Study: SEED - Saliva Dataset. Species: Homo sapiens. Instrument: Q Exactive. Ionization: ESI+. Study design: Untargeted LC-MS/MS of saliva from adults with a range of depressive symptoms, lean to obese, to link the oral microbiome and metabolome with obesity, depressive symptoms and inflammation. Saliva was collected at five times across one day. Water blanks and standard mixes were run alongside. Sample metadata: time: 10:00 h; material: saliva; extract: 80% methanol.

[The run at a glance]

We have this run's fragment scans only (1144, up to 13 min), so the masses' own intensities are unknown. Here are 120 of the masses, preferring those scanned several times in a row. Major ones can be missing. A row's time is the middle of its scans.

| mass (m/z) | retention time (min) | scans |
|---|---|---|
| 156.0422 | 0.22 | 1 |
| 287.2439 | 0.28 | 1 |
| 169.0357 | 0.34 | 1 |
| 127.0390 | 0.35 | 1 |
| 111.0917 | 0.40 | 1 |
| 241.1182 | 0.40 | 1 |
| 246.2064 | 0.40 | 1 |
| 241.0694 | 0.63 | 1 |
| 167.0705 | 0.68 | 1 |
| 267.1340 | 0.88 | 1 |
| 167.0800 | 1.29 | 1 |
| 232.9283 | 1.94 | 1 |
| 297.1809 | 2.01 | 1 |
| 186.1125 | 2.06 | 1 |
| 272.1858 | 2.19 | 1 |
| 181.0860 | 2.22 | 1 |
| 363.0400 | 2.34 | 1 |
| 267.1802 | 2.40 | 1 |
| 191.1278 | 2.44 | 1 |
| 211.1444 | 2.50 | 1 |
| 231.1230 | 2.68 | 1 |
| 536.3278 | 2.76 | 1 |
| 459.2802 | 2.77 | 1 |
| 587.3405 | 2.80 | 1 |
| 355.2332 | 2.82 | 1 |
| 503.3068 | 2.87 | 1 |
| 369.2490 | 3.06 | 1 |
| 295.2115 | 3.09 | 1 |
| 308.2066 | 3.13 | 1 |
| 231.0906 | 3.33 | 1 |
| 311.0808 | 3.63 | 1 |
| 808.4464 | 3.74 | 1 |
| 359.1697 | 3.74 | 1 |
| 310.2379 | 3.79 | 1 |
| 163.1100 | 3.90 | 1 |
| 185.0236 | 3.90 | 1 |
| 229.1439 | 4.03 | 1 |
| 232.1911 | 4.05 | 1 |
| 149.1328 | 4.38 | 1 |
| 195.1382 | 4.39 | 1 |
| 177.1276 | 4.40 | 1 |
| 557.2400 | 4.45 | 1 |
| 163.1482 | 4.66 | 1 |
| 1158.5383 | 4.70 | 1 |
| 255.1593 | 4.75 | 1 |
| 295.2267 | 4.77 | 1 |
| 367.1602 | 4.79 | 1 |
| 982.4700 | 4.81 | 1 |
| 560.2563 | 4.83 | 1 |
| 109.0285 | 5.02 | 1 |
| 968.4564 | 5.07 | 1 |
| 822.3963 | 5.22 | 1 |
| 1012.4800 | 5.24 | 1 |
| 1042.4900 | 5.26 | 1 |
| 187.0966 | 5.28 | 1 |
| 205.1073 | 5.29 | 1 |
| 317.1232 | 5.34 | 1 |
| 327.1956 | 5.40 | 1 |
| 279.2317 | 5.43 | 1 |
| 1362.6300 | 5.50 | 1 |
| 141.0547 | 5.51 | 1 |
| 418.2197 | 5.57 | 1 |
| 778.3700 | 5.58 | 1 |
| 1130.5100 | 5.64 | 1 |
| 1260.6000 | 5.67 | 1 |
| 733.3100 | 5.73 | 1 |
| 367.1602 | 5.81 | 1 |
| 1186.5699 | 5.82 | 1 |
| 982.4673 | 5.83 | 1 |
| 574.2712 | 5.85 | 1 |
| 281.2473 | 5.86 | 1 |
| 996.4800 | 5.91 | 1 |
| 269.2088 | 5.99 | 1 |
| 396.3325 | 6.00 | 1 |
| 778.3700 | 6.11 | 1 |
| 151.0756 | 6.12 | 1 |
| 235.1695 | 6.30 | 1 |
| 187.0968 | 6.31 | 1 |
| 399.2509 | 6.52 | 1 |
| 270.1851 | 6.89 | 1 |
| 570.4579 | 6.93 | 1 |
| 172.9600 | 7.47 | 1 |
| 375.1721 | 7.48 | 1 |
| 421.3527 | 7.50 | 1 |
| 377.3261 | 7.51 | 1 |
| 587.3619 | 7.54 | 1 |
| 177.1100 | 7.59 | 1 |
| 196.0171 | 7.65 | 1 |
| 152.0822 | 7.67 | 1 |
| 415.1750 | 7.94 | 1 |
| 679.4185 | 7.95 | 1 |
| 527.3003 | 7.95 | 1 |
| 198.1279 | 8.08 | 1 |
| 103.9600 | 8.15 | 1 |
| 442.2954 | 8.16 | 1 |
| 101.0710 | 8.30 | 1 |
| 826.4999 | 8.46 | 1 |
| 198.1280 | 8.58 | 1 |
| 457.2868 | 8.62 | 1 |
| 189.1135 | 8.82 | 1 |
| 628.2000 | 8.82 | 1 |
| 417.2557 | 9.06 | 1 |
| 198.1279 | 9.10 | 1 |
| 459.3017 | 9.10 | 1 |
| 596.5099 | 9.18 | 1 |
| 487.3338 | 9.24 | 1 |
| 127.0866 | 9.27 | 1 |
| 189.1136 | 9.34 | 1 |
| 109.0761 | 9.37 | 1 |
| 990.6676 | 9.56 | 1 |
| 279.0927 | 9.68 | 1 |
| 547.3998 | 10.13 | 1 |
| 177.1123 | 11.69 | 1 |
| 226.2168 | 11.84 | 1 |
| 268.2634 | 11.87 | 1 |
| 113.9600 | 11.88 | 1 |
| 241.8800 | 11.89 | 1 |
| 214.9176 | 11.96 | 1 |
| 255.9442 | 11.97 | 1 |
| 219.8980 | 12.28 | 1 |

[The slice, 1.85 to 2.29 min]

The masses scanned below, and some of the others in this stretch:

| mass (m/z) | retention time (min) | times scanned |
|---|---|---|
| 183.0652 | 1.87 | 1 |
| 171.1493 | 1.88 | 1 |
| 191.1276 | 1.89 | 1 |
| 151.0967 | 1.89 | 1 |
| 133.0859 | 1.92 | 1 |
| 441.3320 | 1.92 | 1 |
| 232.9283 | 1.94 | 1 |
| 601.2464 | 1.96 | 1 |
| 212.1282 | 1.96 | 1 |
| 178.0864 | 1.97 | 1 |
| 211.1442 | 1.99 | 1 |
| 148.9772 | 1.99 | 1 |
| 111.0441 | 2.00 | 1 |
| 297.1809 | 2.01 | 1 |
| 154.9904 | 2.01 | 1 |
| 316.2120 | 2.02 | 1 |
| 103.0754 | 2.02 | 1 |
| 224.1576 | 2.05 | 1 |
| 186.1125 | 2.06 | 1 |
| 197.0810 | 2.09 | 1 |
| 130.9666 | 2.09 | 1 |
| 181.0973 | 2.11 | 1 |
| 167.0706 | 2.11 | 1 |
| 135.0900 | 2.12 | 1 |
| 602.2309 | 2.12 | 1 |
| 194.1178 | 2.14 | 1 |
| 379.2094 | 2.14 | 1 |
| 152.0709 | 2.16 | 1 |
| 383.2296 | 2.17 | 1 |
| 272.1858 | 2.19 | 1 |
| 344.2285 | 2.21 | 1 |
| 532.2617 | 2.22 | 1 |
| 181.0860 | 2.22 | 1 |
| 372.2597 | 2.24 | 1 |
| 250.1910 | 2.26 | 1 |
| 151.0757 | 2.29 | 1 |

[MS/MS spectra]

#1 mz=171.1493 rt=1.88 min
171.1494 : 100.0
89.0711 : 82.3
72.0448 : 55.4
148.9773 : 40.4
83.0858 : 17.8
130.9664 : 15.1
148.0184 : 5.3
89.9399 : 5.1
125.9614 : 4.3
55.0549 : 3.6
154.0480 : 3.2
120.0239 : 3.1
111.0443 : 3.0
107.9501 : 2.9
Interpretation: Ion C9H19N2O+, likely [M+H]+ of C9H18N2O; structure open. (p = 0.88).
Assigned peaks: 55.0549: C4H7+; 72.0448: C3H6NO+; 83.0858: C6H11+; 89.0711: C3H9N2O+; 171.1494: C9H19N2O+ precursor
Possible structures for C9H18N2O [M+H]+ (probability): 3-Cyclohexyl-1,1-dimethylurea, CN(C)C(=O)NC1CCCCC1 (0.49); something else (0.51)

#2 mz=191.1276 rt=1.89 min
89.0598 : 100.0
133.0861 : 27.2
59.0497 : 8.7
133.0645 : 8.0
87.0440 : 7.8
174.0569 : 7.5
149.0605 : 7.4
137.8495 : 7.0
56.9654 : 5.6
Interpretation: Ion formula C9H19O4+; adduct and structure open. (p = 1.00).
Assigned peaks: 59.0497: C3H7O+; 87.0440: C4H7O2+; 89.0598: C4H9O2+; 133.0861: C6H13O3+
Possible structures for C9H18O4 [M+H]+ (probability): 2-[2-(2-prop-1-en-2-yloxyethoxy)ethoxy]ethanol, C=C(C)OCCOCCOCCO (0.14); 2,2-dimethyl-1,3,6,9-tetraoxacycloundecane, CC1(C)OCCOCCOCCO1 (0.12); 2-methyl-1,4,7,10-tetraoxacyclododecane, CC1COCCOCCOCCO1 (0.04); something else (0.70)

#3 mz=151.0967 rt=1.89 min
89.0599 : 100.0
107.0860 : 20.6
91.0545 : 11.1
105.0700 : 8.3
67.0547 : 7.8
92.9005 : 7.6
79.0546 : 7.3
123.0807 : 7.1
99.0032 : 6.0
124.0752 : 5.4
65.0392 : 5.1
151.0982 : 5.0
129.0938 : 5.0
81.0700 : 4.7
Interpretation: Tentatively Triethylene glycol, OCCOCCOCCO or a related isomer (C6H14O4, [M+H]+). (p = 0.52).
Assigned peaks: 65.0392: C5H5+; 67.0547: C5H7+; 79.0546: C6H7+; 89.0599: C4H9O2+; 151.0982: C6H15O4+ precursor
Possible structures for C6H14O4 [M+H]+ (probability): Triethylene glycol, OCCOCCOCCO (0.46); something else (0.54)

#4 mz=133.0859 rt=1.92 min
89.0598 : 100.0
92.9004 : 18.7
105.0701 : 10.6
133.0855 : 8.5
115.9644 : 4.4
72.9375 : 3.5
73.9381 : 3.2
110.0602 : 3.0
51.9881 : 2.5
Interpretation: Tentatively Paraldehyde, CC1OC(C)OC(C)O1 or a related isomer (C6H12O3, [M+H]+). (p = 0.51).
Assigned peaks: 89.0598: C4H9O2+; 133.0855: C6H13O3+ precursor
Possible structures for C6H12O3 [M+H]+ (probability): Paraldehyde, CC1OC(C)OC(C)O1 (0.16); 9-Crown-3, C1COCCOCCO1 (0.16); something else (0.68)

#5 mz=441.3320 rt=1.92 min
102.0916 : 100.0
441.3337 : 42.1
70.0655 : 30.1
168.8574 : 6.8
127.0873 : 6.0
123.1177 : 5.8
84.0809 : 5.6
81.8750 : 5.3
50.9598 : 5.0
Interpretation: Ion C24H45N2O5+, likely [M+H]+ of C24H44N2O5; structure open. A better scan would help confirm this. (p = 0.84).
Assigned peaks: 70.0655: C4H8N+; 84.0809: C5H10N+; 102.0916: C5H12NO+; 123.1177: C9H15+; 127.0873: C6H11N2O+; 441.3337: C24H45N2O5+ precursor

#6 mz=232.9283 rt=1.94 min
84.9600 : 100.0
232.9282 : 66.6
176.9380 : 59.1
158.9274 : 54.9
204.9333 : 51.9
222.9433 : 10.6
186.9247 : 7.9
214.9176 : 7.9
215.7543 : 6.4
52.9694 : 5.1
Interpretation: Likely inorganic or metal-containing ion. (p = 0.80)

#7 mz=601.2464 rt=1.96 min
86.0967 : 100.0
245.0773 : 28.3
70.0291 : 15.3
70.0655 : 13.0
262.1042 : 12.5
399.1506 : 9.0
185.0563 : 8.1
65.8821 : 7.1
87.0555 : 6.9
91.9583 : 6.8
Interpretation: Ion C24H37N6O12+, likely [M+H]+ of C24H36N6O12; structure open. (p = 0.77).
Assigned peaks: 70.0291: C3H4NO+; 70.0655: C4H8N+; 86.0967: C5H12N+; 87.0555: C3H7N2O+; 185.0563: C7H9N2O4+; 245.0773: C9H13N2O6+; 262.1042: C9H16N3O6+

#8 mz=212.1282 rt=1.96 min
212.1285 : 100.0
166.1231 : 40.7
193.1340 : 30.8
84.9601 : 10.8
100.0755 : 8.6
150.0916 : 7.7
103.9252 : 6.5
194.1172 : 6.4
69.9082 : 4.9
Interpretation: Ion C11H18NO3+, likely [M+H]+ of C11H17NO3; structure open. A better scan would help confirm this. (p = 0.70).
Assigned peaks: 100.0755: C5H10NO+; 150.0916: C9H12NO+; 166.1231: C10H16NO+; 194.1172: C11H16NO2+; 212.1285: C11H18NO3+ precursor
Possible structures for C11H17NO3 [M+H]+ (probability): C#CCCCC(=O)NC(C(=O)O)C(C)C (in silico) (0.11); C#CCCCC(=O)NCCCCC(=O)O (in silico) (0.05); something else (0.84)

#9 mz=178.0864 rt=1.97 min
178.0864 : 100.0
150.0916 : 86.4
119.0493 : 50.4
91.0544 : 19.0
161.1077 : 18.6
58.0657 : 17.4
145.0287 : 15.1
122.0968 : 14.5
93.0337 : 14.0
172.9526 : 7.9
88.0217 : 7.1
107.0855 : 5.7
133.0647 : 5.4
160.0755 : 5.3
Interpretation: Ion formula C10H12NO2+; adduct and structure open. (p = 1.00).
Assigned peaks: 58.0657: C3H8N+; 91.0544: C7H7+; 93.0337: C6H5O+; 107.0855: C8H11+; 119.0493: C8H7O+; 122.0968: C8H12N+; 133.0647: C9H9O+; 150.0916: C9H12NO+; 160.0755: C10H10NO+; 178.0864: C10H12NO2+ precursor

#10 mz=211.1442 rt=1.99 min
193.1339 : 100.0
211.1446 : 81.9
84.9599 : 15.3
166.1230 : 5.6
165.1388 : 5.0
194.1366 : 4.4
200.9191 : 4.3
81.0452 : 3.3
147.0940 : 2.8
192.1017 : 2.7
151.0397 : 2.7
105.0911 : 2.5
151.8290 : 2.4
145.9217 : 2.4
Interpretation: [M+H]+ of C11H18N2O2; best candidate, uncertain: 8-(1H-imidazol-5-yl)octanoic acid, O=C(O)CCCCCCCc1cnc[nH]1. (p = 0.52).
Assigned peaks: 165.1388: C10H17N2+; 166.1230: C10H16NO+; 193.1339: C11H17N2O+; 211.1446: C11H19N2O2+ precursor
Possible structures for C11H18N2O2 [M+H]+ (probability): 8-(1H-imidazol-5-yl)octanoic acid, O=C(O)CCCCCCCc1cnc[nH]1 (0.52); something else (0.48)

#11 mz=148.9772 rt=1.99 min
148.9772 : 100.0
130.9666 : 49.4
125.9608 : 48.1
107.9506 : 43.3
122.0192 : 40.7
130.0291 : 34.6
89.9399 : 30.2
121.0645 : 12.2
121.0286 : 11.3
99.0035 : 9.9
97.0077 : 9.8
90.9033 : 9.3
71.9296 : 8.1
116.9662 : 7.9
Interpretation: Likely inorganic or metal-containing ion. (p = 0.80)

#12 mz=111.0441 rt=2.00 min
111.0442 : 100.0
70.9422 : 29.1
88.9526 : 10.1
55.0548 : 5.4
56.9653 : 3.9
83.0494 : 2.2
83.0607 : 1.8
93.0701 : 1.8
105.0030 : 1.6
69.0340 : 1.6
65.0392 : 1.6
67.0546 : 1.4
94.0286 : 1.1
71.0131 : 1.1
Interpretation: Ion C6H7O2+, likely [M+H]+ of C6H6O2; structure open.

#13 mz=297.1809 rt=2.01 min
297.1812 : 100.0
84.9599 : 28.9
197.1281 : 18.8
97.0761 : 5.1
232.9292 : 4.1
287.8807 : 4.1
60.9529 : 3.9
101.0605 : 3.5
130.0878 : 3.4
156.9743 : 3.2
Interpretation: Tentative composition C15H25N2O4+. A better scan would help confirm this.

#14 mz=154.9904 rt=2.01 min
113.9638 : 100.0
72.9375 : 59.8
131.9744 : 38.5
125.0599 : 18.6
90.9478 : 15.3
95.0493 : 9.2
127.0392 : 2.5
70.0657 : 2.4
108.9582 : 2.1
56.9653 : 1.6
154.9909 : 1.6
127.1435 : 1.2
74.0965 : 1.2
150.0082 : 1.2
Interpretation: Likely inorganic or metal-containing ion. (p = 0.80)

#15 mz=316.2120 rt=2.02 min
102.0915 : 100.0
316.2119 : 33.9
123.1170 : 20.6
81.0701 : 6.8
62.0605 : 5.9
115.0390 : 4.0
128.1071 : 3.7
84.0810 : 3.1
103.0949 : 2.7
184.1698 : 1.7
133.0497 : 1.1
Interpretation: Ion C16H30NO5+, likely [M+H]+ of C16H29NO5; structure open. (p = 0.91). Class: Fatty Acyls.
Assigned peaks: 62.0605: C2H8NO+; 81.0701: C6H9+; 102.0915: C5H12NO+; 123.1170: C9H15+; 316.2119: C16H30NO5+ precursor
Possible structures for C16H29NO5 [M+H]+ (probability): COC(=O)CCC(=O)OCCN1C(C)(C)CC(O)CC1(C)C (0.11); CC1(C)CC(OC(=O)CCCC(=O)O)CC(C)(C)N1CCO (in silico) (0.03); COC(=O)CCC(=O)OC1CC(C)(C)N(CCO)C(C)(C)C1 (in silico) (0.03); something else (0.83)

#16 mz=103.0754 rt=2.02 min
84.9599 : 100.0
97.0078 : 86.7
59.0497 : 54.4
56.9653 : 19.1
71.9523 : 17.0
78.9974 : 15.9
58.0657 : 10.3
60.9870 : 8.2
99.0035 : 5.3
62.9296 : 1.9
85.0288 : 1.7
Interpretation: Ion formula C5H11O2+; adduct and structure open. Some main peaks are unassigned, so the spectrum may be mixed.

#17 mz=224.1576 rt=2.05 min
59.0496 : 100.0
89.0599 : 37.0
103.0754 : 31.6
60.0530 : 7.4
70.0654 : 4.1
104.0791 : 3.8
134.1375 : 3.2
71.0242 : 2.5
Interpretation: Tentatively Tetraglyme, COCCOCCOCCOCCOC or a related isomer (C10H22O5, [M+H]+). The selected precursor is its M+1 isotope peak. (p = 0.68)

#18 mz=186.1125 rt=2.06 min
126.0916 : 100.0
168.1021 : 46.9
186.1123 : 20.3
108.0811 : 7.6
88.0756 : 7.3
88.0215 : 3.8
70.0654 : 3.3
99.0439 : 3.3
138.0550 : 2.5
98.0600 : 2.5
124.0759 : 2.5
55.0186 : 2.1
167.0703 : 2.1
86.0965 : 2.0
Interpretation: Ion formula C9H16NO3+; adduct and structure open. (p = 1.00).
Assigned peaks: 88.0756: C4H10NO+; 108.0811: C7H10N+; 126.0916: C7H12NO+; 168.1021: C9H14NO2+; 186.1123: C9H16NO3+ precursor

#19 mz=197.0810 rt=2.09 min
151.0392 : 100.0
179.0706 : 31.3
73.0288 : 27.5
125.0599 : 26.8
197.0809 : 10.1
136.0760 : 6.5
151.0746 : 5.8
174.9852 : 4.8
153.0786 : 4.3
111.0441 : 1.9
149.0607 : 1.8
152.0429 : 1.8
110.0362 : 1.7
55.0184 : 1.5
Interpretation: [M+H]+ of C10H12O4; best candidate, uncertain: beta-Hydroxypropiovanillone, COc1cc(C(=O)CCO)ccc1O. (p = 0.56).
Assigned peaks: 73.0288: C3H5O2+; 125.0599: C7H9O2+; 151.0392: C8H7O3+; 179.0706: C10H11O3+; 197.0809: C10H13O4+ precursor
Possible structures for C10H12O4 [M+H]+ (probability): beta-Hydroxypropiovanillone, COc1cc(C(=O)CCO)ccc1O (0.56); 3-hydroxy-1-(3-hydroxy-4-methoxyphenyl)propan-1-one, COc1ccc(C(=O)CCO)cc1O (0.03); something else (0.41)

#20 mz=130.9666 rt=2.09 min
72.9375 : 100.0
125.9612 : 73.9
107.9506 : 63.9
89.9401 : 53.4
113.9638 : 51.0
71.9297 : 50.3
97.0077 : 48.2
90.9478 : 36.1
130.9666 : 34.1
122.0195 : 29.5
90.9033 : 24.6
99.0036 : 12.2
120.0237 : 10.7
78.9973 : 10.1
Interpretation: Likely iron adduct ion: FeC2H5NO2+. (p = 0.97)

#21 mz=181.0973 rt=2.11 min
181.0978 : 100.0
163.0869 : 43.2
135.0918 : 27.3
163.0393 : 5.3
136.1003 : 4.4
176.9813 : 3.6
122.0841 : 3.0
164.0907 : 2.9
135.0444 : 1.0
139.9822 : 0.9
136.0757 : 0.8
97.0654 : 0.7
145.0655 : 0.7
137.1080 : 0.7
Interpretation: Ion formula C9H13N2O2+; adduct and structure open. (p = 1.00).
Assigned peaks: 135.0918: C8H11N2+; 136.1003: C8H12N2+•; 163.0869: C9H11N2O+; 181.0978: C9H13N2O2+ precursor

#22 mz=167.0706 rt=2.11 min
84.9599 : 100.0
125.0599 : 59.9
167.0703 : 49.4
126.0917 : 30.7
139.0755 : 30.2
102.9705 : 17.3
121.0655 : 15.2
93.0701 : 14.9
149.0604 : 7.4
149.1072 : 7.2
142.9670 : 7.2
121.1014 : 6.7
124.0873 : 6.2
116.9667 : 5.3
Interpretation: Tentative composition C9H11O3+.

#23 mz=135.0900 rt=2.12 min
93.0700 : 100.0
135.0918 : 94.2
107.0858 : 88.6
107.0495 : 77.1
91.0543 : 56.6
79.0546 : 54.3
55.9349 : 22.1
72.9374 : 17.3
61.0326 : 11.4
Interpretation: Low-mass fragments fit 107.0858 C8H11+, 93.0700 C7H9+, 91.0543 C7H7+. Possible markers: 91.0543 (benzyl or tropylium).

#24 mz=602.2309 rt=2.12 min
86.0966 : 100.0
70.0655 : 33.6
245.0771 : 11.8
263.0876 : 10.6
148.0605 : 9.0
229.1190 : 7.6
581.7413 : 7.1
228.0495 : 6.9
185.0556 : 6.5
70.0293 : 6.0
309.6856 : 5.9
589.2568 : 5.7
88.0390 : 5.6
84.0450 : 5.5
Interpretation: Ion C24H36N5O13+, likely [M+H]+ of C24H35N5O13; structure open. (p = 0.94). Class: Polypeptides.
Assigned peaks: 70.0293: C3H4NO+; 70.0655: C4H8N+; 84.0450: C4H6NO+; 86.0966: C5H12N+; 88.0390: C3H6NO2+; 148.0605: C5H10NO4+; 185.0556: C7H9N2O4+; 229.1190: C10H17N2O4+; 245.0771: C9H13N2O6+; 263.0876: C9H15N2O7+

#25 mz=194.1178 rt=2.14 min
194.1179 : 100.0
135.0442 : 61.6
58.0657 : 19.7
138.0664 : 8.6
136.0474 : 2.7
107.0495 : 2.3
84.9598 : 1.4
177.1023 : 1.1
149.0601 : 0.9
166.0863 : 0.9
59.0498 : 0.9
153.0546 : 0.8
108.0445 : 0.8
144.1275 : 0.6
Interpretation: [M]+ of C11H16NO2; best candidate, uncertain: (4-carboxyphenyl)methyl-trimethylazanium, C[N+](C)(C)Cc1ccc(C(=O)O)cc1. (p = 0.57).
Assigned peaks: 58.0657: C3H8N+; 135.0442: C8H7O2+; 194.1179: C11H16NO2+ precursor
Possible structures for C11H16NO2 [M]+ (probability): (4-carboxyphenyl)methyl-trimethylazanium, C[N+](C)(C)Cc1ccc(C(=O)O)cc1 (0.57); (3-carboxyphenyl)methyl-trimethylazanium, C[N+](C)(C)Cc1cccc(C(=O)O)c1 (0.06); something else (0.37)

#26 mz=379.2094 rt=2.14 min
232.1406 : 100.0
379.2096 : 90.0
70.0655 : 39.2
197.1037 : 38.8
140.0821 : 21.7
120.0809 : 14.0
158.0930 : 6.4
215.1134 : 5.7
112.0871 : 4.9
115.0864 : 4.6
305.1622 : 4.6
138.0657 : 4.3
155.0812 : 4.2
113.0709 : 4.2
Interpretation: Likely Gly-Arg-Phe, NCC(=O)NC(CCCN=C(N)N)C(=O)NC(Cc1ccccc1)C(=O)O or a close isomer (C17H26N6O4, [M+H]+). (p = 0.71).
Assigned peaks: 70.0655: C4H8N+; 112.0871: C5H10N3+; 113.0709: C5H9N2O+; 115.0864: C5H11N2O+; 120.0809: C8H10N+; 138.0657: C6H8N3O+; 140.0821: C6H10N3O+; 155.0812: C7H11N2O2+; 158.0930: C6H12N3O2+; 197.1037: C8H13N4O2+; 215.1134: C8H15N4O3+; 232.1406: C8H18N5O3+; 305.1622: C15H21N4O3+; 379.2096: C17H27N6O4+ precursor

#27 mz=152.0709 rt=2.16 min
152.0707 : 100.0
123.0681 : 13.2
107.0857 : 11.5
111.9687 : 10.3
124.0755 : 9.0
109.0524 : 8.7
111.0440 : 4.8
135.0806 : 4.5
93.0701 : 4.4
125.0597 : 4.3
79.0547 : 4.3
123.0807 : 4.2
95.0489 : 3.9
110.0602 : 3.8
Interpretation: Ion formula C8H10NO2+; adduct and structure open. (p = 1.00).
Assigned peaks: 79.0547: C6H7+; 93.0701: C7H9+; 95.0489: C6H7O+; 109.0524: C6H7NO+•; 110.0602: C6H8NO+; 111.0440: C6H7O2+; 123.0681: C7H9NO+•; 124.0755: C7H10NO+; 125.0597: C7H9O2+; 152.0707: C8H10NO2+ precursor

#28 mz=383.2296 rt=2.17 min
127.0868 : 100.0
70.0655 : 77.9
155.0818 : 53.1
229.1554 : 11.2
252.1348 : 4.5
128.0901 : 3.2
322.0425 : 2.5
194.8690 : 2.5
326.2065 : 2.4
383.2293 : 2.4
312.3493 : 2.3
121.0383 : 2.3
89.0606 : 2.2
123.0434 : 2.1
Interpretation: Ion C18H31N4O5+, likely [M+H]+ of C18H30N4O5; structure open. (p = 1.00).
Assigned peaks: 70.0655: C4H8N+; 127.0868: C6H11N2O+; 155.0818: C7H11N2O2+; 229.1554: C11H21N2O3+; 252.1348: C12H18N3O3+; 383.2293: C18H31N4O5+ precursor
Possible structures for C18H30N4O5 [M+H]+ (probability): CC(C)CC(NC(=O)C1CCCN1C(=O)C1CCCN1C(=O)CN)C(=O)O (in silico) (0.10); CCC(C)C(NC(=O)C1CCCN1C(=O)C1CCCN1C(=O)CN)C(=O)O (in silico) (0.06); something else (0.84)

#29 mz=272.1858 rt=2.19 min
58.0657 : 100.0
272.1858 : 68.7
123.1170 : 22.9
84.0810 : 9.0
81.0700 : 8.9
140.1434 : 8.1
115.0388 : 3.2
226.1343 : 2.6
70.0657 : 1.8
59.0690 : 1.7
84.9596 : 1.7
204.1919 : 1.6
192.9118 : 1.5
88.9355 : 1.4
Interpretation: Ion C14H26NO4+, likely [M+H]+ of C14H25NO4; structure open. (p = 0.98). Class: Fatty Acyls.
Assigned peaks: 58.0657: C3H8N+; 81.0700: C6H9+; 84.0810: C5H10N+; 123.1170: C9H15+; 140.1434: C9H18N+; 272.1858: C14H26NO4+ precursor
Possible structures for C14H25NO4 [M+H]+ (probability): COC(=O)CCC(=O)OC1CC(C)(C)NC(C)(C)C1 (0.25); CC1(C)CC(OC(=O)CCCC(=O)O)CC(C)(C)N1 (0.23); CC(CC(=O)OC1CC(C)(C)NC(C)(C)C1)C(=O)O (0.04); something else (0.48)

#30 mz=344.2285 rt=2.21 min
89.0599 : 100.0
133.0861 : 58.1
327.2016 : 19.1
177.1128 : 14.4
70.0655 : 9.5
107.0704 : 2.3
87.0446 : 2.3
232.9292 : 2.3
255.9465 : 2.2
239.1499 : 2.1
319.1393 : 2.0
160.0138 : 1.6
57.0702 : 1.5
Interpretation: heptaethylene glycol, OCCOCCOCCOCCOCCOCCOCCO; C14H30O8, [M+NH4]+. No standard was run. (p = 0.95).
Assigned peaks: 89.0599: C4H9O2+; 133.0861: C6H13O3+; 177.1128: C8H17O4+; 327.2016: C14H31O8+
Possible structures for C14H30O8 [M+NH4]+ (probability): heptaethylene glycol, OCCOCCOCCOCCOCCOCCOCCO (0.95); something else (0.05)

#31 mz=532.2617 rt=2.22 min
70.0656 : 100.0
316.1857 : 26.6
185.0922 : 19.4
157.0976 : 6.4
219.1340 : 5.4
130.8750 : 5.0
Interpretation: Ion C22H38N5O10+, likely [M+H]+ of C22H37N5O10; structure open. (p = 1.00).
Assigned peaks: 70.0656: C4H8N+; 157.0976: C7H13N2O2+; 185.0922: C8H13N2O3+; 219.1340: C9H19N2O4+

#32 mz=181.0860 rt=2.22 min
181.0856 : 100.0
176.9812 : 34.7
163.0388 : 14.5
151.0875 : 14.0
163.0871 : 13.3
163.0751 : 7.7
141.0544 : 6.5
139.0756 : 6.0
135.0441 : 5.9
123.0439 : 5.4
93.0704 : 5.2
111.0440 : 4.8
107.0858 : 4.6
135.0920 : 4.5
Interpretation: Ion formula C10H13O3+; adduct and structure open.

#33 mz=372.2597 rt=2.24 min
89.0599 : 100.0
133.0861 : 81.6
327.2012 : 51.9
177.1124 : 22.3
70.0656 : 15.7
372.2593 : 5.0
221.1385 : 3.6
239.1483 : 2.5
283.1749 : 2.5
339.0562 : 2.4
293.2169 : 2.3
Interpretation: Ion C16H38NO8+, likely [M+NH4]+ of C16H34O8; structure open. (p = 0.94). Class: Organooxygen compounds.
Assigned peaks: 89.0599: C4H9O2+; 133.0861: C6H13O3+; 177.1124: C8H17O4+; 327.2012: C14H31O8+; 372.2593: C16H38NO8+ precursor
Possible structures for C16H34O8 [M+NH4]+ (probability): CCOCCOCCOCCOCCOCCOCCOCCO (0.20); something else (0.80)

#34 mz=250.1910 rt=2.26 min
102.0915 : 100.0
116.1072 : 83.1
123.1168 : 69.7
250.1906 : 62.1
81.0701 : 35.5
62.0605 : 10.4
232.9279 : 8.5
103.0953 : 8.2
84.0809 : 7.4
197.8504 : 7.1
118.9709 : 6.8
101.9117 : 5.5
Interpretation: Low-mass fragments fit 123.1168 C9H15+, 116.1072 C6H14NO+, 102.0915 C5H12NO+, 84.0809 C5H10N+, 81.0701 C6H9+, 62.0605 C2H8NO+. Ranked ion formulas (unconfirmed): C14H24N3O+, score 0.39.

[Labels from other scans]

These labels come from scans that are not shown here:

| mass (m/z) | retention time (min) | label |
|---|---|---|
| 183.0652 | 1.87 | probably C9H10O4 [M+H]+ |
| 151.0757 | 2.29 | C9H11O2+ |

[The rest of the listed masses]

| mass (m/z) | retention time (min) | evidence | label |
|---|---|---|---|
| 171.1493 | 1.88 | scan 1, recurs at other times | probably C9H18N2O [M+H]+ (perhaps background, or a peak's tail) |
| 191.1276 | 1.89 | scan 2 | C9H19O4+ |
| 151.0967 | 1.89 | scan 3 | tentatively Triethylene glycol or an isomer, C6H14O4 [M+H]+, usually a lab contaminant |
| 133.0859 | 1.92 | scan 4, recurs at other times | tentatively Paraldehyde or an isomer, C6H12O3 [M+H]+ (perhaps background, or a peak's tail) |
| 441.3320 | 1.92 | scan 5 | probably C24H44N2O5 [M+H]+ |
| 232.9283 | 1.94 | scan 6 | probably an inorganic or metal-containing ion |
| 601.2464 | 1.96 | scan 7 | probably C24H36N6O12 [M+H]+ |
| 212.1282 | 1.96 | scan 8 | probably C11H17NO3 [M+H]+ |
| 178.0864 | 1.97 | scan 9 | C10H12NO2+ |
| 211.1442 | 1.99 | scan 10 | tentatively 8-(1H-imidazol-5-yl)octanoic acid, C11H18N2O2 [M+H]+ |
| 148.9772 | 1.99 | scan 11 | probably an inorganic or metal-containing ion |
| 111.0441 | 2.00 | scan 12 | probably C6H6O2 [M+H]+ |
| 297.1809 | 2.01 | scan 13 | tentatively C15H25N2O4+ |
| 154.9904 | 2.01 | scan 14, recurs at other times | probably an inorganic or metal-containing ion (perhaps background, or a peak's tail) |
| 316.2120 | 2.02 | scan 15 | probably C16H29NO5 [M+H]+ |
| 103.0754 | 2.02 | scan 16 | probably C5H11O2+ (the spectrum may be mixed) |
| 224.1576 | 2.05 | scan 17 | perhaps an isotope peak of C10H23O5+ |
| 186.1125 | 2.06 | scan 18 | C9H16NO3+ |
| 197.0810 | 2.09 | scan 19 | tentatively beta-Hydroxypropiovanillone, C10H12O4 [M+H]+ |
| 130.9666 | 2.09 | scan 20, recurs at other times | probably an iron adduct ion (perhaps background, or a peak's tail) |
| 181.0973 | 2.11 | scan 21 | C9H13N2O2+ |
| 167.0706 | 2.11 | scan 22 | tentatively C9H11O3+ |
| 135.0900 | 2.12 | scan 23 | unassigned |
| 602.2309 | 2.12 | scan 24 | probably C24H35N5O13 [M+H]+ |
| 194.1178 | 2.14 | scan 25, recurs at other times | tentatively (4-carboxyphenyl)methyl-trimethylazanium, C11H16NO2 [M]+, usually a lab contaminant (perhaps background, or a peak's tail) |
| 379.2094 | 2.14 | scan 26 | likely Gly-Arg-Phe or an isomer, C17H26N6O4 [M+H]+ |
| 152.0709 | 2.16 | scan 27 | C8H10NO2+ |
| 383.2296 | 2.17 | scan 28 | probably C18H30N4O5 [M+H]+ |
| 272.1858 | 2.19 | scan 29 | probably C14H25NO4 [M+H]+ |
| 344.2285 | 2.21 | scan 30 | heptaethylene glycol, C14H30O8 [M+NH4]+, usually a lab contaminant |
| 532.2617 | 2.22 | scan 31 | probably C22H37N5O10 [M+H]+ |
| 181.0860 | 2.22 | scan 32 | probably C10H13O3+ |
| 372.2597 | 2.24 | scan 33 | probably C16H34O8 [M+NH4]+ |
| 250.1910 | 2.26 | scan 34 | unassigned |